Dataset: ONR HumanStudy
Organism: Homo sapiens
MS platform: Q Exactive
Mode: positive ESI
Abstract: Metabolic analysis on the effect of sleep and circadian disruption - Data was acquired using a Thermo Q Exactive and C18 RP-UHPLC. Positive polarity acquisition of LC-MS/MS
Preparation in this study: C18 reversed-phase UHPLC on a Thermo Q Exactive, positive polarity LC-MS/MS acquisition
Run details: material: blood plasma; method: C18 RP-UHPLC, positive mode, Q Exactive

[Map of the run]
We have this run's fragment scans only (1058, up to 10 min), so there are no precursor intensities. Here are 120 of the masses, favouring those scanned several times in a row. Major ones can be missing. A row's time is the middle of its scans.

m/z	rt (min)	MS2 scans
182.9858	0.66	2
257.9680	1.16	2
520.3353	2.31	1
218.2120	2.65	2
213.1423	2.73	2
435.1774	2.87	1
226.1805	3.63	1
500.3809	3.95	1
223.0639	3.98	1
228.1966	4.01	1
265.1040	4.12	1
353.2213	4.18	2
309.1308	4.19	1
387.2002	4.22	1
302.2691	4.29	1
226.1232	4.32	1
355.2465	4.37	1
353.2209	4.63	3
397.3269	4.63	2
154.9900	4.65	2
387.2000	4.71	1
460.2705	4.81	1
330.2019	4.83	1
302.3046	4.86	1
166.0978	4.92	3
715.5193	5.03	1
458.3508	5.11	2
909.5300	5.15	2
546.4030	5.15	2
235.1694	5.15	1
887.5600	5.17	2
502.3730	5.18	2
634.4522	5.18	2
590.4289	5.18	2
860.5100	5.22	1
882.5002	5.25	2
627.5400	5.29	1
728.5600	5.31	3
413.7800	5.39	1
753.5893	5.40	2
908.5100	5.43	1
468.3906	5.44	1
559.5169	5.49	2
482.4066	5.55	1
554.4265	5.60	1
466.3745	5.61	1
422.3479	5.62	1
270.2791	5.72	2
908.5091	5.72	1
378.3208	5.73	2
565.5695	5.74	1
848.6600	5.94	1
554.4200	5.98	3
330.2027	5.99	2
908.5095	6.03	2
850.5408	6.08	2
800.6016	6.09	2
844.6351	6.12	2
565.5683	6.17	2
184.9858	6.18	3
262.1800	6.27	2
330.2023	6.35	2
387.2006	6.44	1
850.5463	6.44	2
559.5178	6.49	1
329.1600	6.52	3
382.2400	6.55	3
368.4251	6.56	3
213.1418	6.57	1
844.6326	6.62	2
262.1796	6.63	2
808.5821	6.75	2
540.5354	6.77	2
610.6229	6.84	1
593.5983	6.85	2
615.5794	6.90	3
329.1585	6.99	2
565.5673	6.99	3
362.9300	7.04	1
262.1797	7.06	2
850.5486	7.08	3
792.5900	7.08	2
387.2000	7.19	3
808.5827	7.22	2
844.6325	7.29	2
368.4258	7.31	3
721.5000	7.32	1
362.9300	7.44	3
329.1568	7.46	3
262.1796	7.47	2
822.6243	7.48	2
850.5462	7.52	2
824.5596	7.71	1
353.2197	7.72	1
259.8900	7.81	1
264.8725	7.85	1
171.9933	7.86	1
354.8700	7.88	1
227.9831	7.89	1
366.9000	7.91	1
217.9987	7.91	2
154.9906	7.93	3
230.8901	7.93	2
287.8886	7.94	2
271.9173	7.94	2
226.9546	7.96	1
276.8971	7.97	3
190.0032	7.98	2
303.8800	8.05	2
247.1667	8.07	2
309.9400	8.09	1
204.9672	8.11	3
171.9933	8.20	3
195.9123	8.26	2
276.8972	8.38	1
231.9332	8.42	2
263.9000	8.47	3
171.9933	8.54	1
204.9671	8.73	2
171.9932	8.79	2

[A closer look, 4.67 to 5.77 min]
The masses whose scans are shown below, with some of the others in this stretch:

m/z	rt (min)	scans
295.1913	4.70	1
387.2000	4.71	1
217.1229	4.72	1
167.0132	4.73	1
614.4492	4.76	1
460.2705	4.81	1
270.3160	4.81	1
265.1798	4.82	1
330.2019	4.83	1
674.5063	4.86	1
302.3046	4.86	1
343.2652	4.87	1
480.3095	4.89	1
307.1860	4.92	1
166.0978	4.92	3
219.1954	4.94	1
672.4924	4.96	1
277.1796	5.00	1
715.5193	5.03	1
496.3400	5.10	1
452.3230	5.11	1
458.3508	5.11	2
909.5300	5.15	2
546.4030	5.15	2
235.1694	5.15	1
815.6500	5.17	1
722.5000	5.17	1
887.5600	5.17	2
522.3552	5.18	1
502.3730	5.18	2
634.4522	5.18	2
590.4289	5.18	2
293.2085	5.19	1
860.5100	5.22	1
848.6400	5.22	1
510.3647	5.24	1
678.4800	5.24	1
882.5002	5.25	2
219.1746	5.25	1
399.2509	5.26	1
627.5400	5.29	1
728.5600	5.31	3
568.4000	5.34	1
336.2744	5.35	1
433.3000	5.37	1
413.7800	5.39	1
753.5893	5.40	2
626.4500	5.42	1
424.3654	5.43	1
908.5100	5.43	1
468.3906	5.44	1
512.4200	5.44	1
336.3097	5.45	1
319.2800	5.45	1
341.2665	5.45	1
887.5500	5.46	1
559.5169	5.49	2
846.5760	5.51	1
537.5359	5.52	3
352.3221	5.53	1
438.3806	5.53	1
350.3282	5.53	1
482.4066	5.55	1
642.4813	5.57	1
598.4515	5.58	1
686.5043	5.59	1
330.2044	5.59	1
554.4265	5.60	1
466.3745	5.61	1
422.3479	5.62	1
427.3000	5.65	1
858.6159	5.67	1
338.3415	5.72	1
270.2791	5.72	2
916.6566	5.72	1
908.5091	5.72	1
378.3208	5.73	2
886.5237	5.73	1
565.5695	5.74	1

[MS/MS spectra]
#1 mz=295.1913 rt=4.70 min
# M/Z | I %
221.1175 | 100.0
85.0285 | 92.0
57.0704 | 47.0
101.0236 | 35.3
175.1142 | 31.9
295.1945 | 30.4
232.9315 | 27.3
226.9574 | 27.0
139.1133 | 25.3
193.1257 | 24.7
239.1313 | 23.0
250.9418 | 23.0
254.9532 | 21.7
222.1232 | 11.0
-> Tentative composition C17H27O4+. This scan alone may not settle the call.
Peak formulas, by exact mass:
221.1175 C13H17O3+ (C4H10O lost)
101.0236 C4H5O3+
85.0285 C4H5O2+
57.0704 C4H9+

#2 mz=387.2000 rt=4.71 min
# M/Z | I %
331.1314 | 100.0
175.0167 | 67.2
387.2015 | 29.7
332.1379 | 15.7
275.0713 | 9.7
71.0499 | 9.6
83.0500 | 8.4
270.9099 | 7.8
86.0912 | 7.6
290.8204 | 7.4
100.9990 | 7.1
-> Formula: undetermined. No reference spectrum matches.

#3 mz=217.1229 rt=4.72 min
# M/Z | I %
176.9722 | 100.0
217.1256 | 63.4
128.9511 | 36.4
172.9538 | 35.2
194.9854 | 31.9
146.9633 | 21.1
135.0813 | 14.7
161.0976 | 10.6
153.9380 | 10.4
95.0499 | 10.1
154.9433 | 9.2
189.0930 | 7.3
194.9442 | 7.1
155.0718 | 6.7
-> Formula: undetermined. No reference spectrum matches.

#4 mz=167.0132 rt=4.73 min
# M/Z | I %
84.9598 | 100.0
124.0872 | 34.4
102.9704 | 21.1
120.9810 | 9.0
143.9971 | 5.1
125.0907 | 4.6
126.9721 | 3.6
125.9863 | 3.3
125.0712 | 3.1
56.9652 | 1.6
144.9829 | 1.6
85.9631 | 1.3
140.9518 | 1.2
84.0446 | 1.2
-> Probably not a sample metabolite as such: calcium adduct ion, CaC5H7N2O2+.

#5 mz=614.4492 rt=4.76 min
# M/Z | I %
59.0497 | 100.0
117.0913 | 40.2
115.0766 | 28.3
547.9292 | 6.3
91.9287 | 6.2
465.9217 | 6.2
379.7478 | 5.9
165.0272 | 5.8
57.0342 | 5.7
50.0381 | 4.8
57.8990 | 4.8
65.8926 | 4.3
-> Likely formula C30H60O11 ([M+NH4]+, ion C30H64NO11+). Class: Organooxygen compounds.
Peak formulas, by exact mass:
117.0913 C6H13O2+
115.0766 C6H11O2+
59.0497 C3H7O+
57.0342 C3H5O+
Chance of each structure for C30H60O11 [M+NH4]+:
CC(O)COC(C)COC(C)COC(C)COC(C)COC(C)COC(C)COC(C)COC(C)COCC1CO1 (in silico): 0.16
CC(CO)OCC(C)OCC(C)OCC(C)OCC(C)OCC(C)OCC(C)OCC(C)OCC(C)OCC1CO1 (in silico): 0.06
not listed: 0.78

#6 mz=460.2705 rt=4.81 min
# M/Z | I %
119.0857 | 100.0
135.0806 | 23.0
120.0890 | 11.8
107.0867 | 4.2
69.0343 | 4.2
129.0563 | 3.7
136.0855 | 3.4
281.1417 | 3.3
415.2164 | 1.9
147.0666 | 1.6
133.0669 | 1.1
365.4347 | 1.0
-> Tentative composition C26H38NO6+. This scan alone may not settle the call.
Peak formulas, by exact mass:
135.0806 C9H11O+
119.0857 C9H11+
107.0867 C8H11+
69.0343 C4H5O+

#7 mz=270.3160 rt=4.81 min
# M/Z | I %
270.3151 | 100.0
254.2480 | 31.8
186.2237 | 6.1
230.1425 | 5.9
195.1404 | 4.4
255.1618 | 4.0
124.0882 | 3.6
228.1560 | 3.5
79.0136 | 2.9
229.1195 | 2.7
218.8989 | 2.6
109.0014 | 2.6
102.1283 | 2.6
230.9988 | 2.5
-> Ion formula C18H40N+; adduct and structure open.

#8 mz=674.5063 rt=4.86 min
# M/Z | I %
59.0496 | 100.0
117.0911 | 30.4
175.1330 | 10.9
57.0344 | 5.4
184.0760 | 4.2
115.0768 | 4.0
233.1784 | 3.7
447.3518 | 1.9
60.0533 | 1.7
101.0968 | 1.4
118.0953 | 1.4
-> PPG (11), CC(O)COC(C)COC(C)COC(C)COC(C)COC(C)COC(C)COC(C)COC(C)COC(C)COC(C)CO; C33H68O12, [M+NH4]+. No standard was run. Class: Organooxygen compounds.
Peak formulas, by exact mass:
184.0760 C12H10NO+
175.1330 C9H19O3+
117.0911 C6H13O2+
59.0496 C3H7O+
57.0344 C3H5O+
Chance of each structure for C33H68O12 [M+NH4]+:
PPG (11), CC(O)COC(C)COC(C)COC(C)COC(C)COC(C)COC(C)COC(C)COC(C)COC(C)COC(C)CO: 0.94
not listed: 0.06

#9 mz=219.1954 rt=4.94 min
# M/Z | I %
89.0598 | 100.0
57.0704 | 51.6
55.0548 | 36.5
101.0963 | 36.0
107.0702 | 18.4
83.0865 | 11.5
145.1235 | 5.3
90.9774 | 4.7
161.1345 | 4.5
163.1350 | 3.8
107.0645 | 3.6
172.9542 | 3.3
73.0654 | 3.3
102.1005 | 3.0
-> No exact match. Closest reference: Tetraethyleneglycol monobutyl ether, CCCCOCCOCCOCCOCCO ([M+H]+ 251.1853), shifted by -31.9898 (-O2). Likely C12H26O3, observed as [M+H]+. Suggests two oxygens fewer. The formula is firmer than the structure.
Peak formulas, by exact mass:
145.1235 C8H17O2+ (C4H10O lost)
107.0702 C4H11O3+
101.0963 C6H13O+
83.0865 C6H11+
73.0654 C4H9O+
57.0704 C4H9+
55.0548 C4H7+

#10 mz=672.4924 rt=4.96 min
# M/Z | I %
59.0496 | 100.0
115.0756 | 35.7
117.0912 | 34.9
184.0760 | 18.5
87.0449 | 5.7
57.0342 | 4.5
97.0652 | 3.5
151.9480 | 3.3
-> Likely formula C33H66O12 ([M+NH4]+, ion C33H70NO12+). Class: Organooxygen compounds.
Peak formulas, by exact mass:
184.0760 C12H10NO+
117.0912 C6H13O2+
115.0756 C6H11O2+
87.0449 C4H7O2+
59.0496 C3H7O+
57.0342 C3H5O+
Chance of each structure for C33H66O12 [M+NH4]+:
CC(O)COC(C)COC(C)COC(C)COC(C)COC(C)COC(C)COC(C)COC(C)COC(C)COCC1CO1 (in silico): 0.08
CC(CO)OCC(C)OCC(C)OCC(C)OCC(C)OCC(C)OCC(C)OCC(C)OCC(C)OCC(C)OCC1CO1 (in silico): 0.03
not listed: 0.89

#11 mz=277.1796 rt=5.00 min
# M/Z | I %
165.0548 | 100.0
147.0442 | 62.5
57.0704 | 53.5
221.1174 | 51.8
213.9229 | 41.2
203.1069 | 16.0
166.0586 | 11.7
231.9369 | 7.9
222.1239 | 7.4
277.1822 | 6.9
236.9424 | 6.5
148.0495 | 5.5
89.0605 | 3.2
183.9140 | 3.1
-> Ion formula C17H25O3+; adduct and structure open. Class: Cinnamic acids and derivatives.
Peak formulas, by exact mass:
277.1822 precursor
221.1174 C13H17O3+ (C4H8 lost)
203.1069 C13H15O2+ (C4H10O lost)
165.0548 C9H9O3+
147.0442 C9H7O2+
57.0704 C4H9+

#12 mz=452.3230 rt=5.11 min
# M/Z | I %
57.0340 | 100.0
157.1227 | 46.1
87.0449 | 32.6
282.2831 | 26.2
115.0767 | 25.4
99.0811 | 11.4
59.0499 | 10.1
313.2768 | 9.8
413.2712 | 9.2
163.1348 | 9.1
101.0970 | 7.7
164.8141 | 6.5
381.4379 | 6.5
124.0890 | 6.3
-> Likely formula C22H42O8 ([M+NH4]+, ion C22H46NO8+).
Peak formulas, by exact mass:
157.1227 C9H17O2+
101.0970 C6H13O+
99.0811 C6H11O+
87.0449 C4H7O2+
59.0499 C3H7O+
57.0340 C3H5O+

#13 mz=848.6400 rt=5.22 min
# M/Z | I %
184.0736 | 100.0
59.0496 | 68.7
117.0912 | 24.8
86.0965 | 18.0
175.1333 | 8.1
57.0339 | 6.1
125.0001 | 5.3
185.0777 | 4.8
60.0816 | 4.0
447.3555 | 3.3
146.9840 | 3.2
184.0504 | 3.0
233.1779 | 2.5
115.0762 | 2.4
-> Formula: undetermined. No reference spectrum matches.

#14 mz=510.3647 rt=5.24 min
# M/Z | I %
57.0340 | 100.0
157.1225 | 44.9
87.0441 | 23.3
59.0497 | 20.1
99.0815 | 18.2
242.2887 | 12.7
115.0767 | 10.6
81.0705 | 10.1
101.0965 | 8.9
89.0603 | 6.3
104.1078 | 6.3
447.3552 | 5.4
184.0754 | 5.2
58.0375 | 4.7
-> Tentative composition C25H52NO9+.
Peak formulas, by exact mass:
184.0754 C12H10NO+
157.1225 C9H17O2+
101.0965 C6H13O+
99.0815 C6H11O+
89.0603 C4H9O2+
87.0441 C4H7O2+
81.0705 C6H9+
59.0497 C3H7O+
57.0340 C3H5O+

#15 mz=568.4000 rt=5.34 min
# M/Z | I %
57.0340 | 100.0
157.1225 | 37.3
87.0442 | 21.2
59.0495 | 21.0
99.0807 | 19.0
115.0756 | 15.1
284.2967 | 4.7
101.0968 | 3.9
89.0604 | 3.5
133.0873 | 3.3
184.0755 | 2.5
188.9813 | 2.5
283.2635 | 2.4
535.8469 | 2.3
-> Likely formula C28H54O10 ([M+NH4]+, ion C28H58NO10+).
Peak formulas, by exact mass:
284.2967 C18H38NO+
157.1225 C9H17O2+
115.0756 C6H11O2+
99.0807 C6H11O+
87.0442 C4H7O2+
59.0495 C3H7O+
57.0340 C3H5O+

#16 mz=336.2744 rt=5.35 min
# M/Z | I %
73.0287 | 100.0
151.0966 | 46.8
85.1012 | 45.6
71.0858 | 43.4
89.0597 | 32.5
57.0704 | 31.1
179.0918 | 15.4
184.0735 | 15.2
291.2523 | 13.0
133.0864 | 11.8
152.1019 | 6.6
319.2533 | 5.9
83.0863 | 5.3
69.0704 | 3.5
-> Likely formula C17H34O5 ([M+NH4]+, ion C17H38NO5+).
Peak formulas, by exact mass:
291.2523 C16H35O4+ (CH3NO lost)
179.0918 C7H15O5+
151.0966 C6H15O4+
85.1012 C6H13+
83.0863 C6H11+
73.0287 C3H5O2+
71.0858 C5H11+
57.0704 C4H9+
Chance of each structure for C17H34O5 [M+NH4]+:
CCCCCCCCCCOCCOCCOCCOC=O (in silico): 0.19
not listed: 0.81

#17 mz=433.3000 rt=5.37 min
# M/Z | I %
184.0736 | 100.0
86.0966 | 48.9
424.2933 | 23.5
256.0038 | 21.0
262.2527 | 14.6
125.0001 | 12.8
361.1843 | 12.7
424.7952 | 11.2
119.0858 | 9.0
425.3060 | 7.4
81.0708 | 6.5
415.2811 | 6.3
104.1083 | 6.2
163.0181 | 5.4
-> Formula: undetermined. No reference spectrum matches.

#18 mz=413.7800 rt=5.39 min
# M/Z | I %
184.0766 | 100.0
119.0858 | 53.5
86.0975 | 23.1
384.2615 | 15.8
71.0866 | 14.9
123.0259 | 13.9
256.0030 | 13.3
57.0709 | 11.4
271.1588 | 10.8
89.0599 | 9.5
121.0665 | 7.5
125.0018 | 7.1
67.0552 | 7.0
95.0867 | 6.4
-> Formula: undetermined. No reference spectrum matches.

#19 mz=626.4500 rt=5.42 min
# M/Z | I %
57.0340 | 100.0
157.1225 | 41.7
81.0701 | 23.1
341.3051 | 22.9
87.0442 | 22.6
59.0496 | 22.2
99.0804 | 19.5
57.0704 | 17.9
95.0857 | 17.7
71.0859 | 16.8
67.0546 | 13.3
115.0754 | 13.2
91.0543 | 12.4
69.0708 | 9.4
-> Tentative formulas, best first: C35H65NO6P+, score 0.12. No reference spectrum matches.

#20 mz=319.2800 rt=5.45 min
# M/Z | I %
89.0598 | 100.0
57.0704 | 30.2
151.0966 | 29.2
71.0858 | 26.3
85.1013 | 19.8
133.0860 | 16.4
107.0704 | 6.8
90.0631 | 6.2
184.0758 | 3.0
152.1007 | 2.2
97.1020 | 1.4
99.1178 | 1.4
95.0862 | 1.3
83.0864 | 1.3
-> Formula: undetermined. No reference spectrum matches.

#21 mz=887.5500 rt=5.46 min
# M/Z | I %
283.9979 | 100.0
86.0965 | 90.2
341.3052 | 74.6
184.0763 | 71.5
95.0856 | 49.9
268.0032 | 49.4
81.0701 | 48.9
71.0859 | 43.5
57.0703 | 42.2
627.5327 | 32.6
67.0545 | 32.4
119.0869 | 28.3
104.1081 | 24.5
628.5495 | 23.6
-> Formula: undetermined. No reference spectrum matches.

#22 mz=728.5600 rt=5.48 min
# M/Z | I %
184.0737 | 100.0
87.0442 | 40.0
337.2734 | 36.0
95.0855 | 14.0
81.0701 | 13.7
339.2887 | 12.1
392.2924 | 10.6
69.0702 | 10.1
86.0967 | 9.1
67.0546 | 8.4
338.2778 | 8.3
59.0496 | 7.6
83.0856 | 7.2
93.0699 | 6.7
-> Tentative composition C41H79NO7P+.
Peak formulas, by exact mass:
339.2887 C21H39O3+
337.2734 C21H37O3+
184.0737 C5H15NO4P+
95.0855 C7H11+
93.0699 C7H9+
87.0442 C4H7O2+
86.0967 C5H12N+
83.0856 C6H11+
81.0701 C6H9+
69.0702 C5H9+
67.0546 C5H7+
59.0496 C3H7O+

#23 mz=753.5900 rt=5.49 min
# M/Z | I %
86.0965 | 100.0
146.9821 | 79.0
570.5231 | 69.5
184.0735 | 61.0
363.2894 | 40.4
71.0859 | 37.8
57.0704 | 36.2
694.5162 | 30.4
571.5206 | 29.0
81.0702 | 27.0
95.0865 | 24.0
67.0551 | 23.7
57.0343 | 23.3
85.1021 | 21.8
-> Ion formula C41H83N2NaO6P+; adduct and structure open. This scan alone may not settle the call.
Peak formulas, by exact mass:
694.5162 C38H74NNaO6P+ (C3H9N lost)
146.9821 C2H5NaO4P+
95.0865 C7H11+
86.0965 C5H12N+
85.1021 C6H13+
81.0702 C6H9+
71.0859 C5H11+
67.0551 C5H7+
57.0704 C4H9+
57.0343 C3H5O+

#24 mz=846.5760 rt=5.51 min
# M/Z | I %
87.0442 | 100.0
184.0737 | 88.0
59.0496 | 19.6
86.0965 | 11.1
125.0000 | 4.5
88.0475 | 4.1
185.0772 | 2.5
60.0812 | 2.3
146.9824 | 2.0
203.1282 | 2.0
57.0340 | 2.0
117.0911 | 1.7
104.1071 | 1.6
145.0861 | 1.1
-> Formula: undetermined. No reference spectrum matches.

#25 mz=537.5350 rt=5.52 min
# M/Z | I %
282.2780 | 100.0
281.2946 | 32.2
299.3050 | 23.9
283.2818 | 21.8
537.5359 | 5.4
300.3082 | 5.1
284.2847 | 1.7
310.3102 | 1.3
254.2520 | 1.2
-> [M+H]+ of C34H68N2O2; a weak lead is N-[2-(hexadecanoylamino)ethyl]hexadecanamide, CCCCCCCCCCCCCCCC(=O)NCCNC(=O)CCCCCCCCCCCCCCC or something close to it. Class: Fatty Acyls.
Peak formulas, by exact mass:
537.5359 precursor
299.3050 C18H39N2O+
282.2780 C18H36NO+
281.2946 C18H37N2+

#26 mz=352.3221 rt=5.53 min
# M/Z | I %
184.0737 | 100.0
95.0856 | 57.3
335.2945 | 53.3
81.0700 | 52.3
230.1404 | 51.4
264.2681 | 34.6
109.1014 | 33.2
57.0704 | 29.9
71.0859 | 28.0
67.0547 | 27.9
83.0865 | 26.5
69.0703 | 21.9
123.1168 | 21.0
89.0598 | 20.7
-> Precursor loses NH3 to 335.2945. Formula: undetermined. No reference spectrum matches.

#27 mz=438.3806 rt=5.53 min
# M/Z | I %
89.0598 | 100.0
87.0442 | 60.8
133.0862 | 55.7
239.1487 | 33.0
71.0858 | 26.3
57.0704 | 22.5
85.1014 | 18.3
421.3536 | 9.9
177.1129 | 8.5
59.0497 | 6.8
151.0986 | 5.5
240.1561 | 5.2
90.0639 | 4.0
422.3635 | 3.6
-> Likely formula C23H48O6 ([M+NH4]+, ion C23H52NO6+). Class: Organooxygen compounds.
Peak formulas, by exact mass:
421.3536 C23H49O6+ (NH3 lost)
239.1487 C10H23O6+
87.0442 C4H7O2+
85.1014 C6H13+
71.0858 C5H11+
59.0497 C3H7O+
57.0704 C4H9+
Chance of each structure for C23H48O6 [M+NH4]+:
2-[2-[2-[2-(2-tridecoxyethoxy)ethoxy]ethoxy]ethoxy]ethanol, CCCCCCCCCCCCCOCCOCCOCCOCCOCCO: 0.13
CCCCCCCCCCCC(C)OCCOCCOCCOCCOCCO (in silico): 0.08
CCCCCCCC(CCCCC)OCCOCCOCCOCCOCCO: 0.03
not listed: 0.76

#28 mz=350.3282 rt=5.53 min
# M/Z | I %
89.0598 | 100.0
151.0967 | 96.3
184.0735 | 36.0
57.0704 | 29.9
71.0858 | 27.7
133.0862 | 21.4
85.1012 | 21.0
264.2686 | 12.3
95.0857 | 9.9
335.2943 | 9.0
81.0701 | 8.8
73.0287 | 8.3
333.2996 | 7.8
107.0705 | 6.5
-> Formula: undetermined. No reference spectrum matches.

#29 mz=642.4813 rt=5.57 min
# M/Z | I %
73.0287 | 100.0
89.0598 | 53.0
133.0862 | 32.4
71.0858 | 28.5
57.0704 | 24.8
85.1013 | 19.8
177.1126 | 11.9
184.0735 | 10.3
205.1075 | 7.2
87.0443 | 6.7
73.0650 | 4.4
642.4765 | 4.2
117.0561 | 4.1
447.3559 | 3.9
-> Likely formula C32H64O11 ([M+NH4]+, ion C32H68NO11+).
Peak formulas, by exact mass:
642.4765 precursor
205.1075 C9H17O5+
177.1126 C8H17O4+
133.0862 C6H13O3+
89.0598 C4H9O2+
87.0443 C4H7O2+
85.1013 C6H13+
73.0650 C4H9O+
73.0287 C3H5O2+
71.0858 C5H11+
57.0704 C4H9+
Chance of each structure for C32H64O11 [M+NH4]+:
CCCCCCCCCCCCCOCCOCCOCCOCCOCCOCCOCCOCCOCCOC=O (in silico): 0.15
CCCCCCCCCCCCCOCCOCCOCCOCCOCCOCCOCCOCCOCCC(=O)O: 0.05
not listed: 0.80

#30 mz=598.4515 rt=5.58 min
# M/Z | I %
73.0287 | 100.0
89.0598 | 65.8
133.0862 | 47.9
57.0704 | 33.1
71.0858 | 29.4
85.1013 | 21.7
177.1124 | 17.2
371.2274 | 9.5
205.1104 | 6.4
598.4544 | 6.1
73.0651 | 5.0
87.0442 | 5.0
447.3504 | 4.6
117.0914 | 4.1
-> Likely formula C30H60O10 ([M+NH4]+, ion C30H64NO10+). Class: Carboxylic acids and derivatives.
Peak formulas, by exact mass:
598.4544 precursor
371.2274 C16H35O9+
177.1124 C8H17O4+
133.0862 C6H13O3+
117.0914 C6H13O2+
89.0598 C4H9O2+
87.0442 C4H7O2+
85.1013 C6H13+
73.0651 C4H9O+
73.0287 C3H5O2+
71.0858 C5H11+
57.0704 C4H9+
Chance of each structure for C30H60O10 [M+NH4]+:
CCCCCCCCCCCCCOCCOCCOCCOCCOCCOCCOCCOCCOC=O (in silico): 0.18
CCCCCCCCCCCCCOCCOCCOCCOCCOCCOCCOCCOCCC(=O)O: 0.04
not listed: 0.78

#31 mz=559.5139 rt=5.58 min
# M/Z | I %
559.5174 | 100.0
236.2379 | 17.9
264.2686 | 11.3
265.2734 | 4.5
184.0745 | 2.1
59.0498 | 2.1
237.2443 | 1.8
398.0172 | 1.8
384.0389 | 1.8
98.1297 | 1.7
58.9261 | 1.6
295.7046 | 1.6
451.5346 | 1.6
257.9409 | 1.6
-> [M+Na]+ of C34H68N2O2; a weak lead is N-[2-(hexadecanoylamino)ethyl]hexadecanamide, CCCCCCCCCCCCCCCC(=O)NCCNC(=O)CCCCCCCCCCCCCCC or something close to it. Another ion of the same compound would help confirm this.
Peak formulas, by exact mass:
559.5174 precursor
264.2686 C18H34N+
236.2379 C16H30N+
59.0498 C3H7O+

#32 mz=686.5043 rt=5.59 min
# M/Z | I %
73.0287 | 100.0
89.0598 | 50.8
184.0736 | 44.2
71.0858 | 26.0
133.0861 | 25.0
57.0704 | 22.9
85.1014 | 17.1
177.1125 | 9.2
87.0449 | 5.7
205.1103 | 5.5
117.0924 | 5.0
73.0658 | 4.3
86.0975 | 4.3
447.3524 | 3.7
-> Formula: undetermined. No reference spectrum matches.

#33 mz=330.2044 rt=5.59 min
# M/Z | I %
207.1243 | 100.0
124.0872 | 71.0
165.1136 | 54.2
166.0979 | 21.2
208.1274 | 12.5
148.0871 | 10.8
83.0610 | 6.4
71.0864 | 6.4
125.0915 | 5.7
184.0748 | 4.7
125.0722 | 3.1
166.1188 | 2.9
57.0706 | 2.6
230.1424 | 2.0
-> Formula: undetermined. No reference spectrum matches.

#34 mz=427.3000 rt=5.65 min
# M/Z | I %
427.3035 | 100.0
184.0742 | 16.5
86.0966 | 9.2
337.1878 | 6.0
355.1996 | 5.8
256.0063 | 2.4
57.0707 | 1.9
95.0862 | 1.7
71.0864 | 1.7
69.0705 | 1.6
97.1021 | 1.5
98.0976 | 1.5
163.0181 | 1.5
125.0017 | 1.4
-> Formula: undetermined. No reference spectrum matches.

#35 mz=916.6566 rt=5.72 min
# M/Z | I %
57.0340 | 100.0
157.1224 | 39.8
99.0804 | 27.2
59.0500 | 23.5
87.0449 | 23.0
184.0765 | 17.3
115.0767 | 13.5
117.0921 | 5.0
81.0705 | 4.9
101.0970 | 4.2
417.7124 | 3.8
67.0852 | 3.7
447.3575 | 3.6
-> Formula: undetermined. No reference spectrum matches.

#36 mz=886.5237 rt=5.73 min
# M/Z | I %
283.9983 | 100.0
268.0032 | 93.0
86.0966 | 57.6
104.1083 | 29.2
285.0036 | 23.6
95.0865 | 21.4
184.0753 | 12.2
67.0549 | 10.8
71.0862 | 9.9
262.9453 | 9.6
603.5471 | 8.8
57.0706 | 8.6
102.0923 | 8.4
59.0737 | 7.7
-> Formula: undetermined. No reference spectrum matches.

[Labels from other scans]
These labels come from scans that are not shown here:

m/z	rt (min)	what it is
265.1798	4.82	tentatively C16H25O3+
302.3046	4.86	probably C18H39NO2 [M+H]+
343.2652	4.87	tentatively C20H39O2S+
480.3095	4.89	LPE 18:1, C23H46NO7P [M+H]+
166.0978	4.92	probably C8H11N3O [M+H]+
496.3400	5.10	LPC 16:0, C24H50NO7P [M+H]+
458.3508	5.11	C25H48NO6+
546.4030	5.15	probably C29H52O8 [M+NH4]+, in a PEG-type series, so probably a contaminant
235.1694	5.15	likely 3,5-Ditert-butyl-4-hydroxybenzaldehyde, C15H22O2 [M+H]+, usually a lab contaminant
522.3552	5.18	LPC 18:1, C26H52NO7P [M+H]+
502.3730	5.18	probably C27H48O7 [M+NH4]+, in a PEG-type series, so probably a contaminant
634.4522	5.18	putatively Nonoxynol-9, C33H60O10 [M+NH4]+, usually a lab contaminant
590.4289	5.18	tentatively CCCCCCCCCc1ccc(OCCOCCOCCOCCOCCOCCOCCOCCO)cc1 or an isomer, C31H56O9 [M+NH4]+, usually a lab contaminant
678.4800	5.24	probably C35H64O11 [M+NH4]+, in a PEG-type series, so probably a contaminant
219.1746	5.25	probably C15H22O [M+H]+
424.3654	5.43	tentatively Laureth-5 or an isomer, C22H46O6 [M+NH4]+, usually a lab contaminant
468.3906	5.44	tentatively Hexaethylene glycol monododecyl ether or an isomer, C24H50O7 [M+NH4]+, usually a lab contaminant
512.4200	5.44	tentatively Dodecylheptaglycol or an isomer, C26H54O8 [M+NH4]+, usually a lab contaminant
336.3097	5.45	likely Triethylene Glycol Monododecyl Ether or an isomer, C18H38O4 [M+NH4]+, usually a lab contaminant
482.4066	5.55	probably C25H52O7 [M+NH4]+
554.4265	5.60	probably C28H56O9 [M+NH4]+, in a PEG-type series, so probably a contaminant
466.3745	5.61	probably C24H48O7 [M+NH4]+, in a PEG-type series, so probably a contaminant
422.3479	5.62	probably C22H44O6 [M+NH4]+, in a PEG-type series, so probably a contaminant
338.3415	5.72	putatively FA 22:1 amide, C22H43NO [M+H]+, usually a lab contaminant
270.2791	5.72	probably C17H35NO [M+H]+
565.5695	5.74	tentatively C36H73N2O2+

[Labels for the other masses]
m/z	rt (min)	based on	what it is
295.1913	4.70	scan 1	tentatively C17H27O4+
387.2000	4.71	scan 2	unknown
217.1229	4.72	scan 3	unknown
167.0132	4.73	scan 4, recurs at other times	probably a calcium adduct ion (perhaps background, or a peak's tail)
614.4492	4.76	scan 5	probably C30H60O11 [M+NH4]+
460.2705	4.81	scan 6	tentatively C26H38NO6+
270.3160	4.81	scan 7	probably C18H40N+
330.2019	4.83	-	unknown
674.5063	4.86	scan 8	PPG (11), C33H68O12 [M+NH4]+, usually a lab contaminant
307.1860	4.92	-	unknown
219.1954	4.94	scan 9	probably C12H26O3 [M+H]+
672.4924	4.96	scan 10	probably C33H66O12 [M+NH4]+
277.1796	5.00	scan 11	C17H25O3+
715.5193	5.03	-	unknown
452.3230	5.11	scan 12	probably C22H42O8 [M+NH4]+
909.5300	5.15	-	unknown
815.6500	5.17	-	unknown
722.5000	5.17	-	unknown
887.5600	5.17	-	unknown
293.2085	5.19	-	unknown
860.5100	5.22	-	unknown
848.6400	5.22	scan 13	unknown
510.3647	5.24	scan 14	tentatively C25H52NO9+
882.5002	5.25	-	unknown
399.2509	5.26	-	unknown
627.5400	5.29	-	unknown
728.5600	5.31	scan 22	tentatively C41H79NO7P+
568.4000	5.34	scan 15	probably C28H54O10 [M+NH4]+
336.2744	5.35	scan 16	probably C17H34O5 [M+NH4]+
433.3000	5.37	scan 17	unknown
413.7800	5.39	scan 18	unknown
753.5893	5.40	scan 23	probably C41H83N2NaO6P+
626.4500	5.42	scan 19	unknown
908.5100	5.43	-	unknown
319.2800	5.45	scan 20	unknown
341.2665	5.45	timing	probably [M+Na]+ of the molecule that gives 336.3097 (likely Triethylene Glycol Monododecyl Ether or an isomer), usually a lab contaminant
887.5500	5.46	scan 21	unknown
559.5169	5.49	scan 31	tentatively N-[2-(hexadecanoylamino)ethyl]hexadecanamide or an isomer, C34H68N2O2 [M+Na]+, usually a lab contaminant
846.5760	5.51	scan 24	unknown
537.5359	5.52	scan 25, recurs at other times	tentatively N-[2-(hexadecanoylamino)ethyl]hexadecanamide or an isomer, C34H68N2O2 [M+H]+, usually a lab contaminant (perhaps background, or a peak's tail)
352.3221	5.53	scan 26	unknown
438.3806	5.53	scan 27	probably C23H48O6 [M+NH4]+
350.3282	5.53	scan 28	unknown
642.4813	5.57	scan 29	probably C32H64O11 [M+NH4]+, in a PEG-type series, so probably a contaminant
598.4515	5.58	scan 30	probably C30H60O10 [M+NH4]+, in a PEG-type series, so probably a contaminant
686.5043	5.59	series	likely an ethoxylated polymer, in a series 44.026 Da apart in neutral mass
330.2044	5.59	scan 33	unknown
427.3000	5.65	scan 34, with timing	probably [M+Na]+ of the molecule that gives 422.3479 (C22H44O6), in a PEG-type series, so probably a contaminant
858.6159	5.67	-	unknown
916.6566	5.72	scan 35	unknown
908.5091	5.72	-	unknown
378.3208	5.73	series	likely an ethoxylated polymer, in a series 44.026 Da apart in neutral mass
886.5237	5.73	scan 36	unknown

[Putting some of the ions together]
- At 5.45 min, 2 masses probably come from one molecule, likely Triethylene Glycol Monododecyl Ether or an isomer (C18H38O4), usually a lab contaminant: 336.3097 [M+NH4]+ and 341.2665 [M+Na]+.
- At 5.62 min, 2 masses probably come from one molecule, C22H44O6, in a PEG-type series, so probably a contaminant: 422.3479 [M+NH4]+ and 427.3000 [M+Na]+.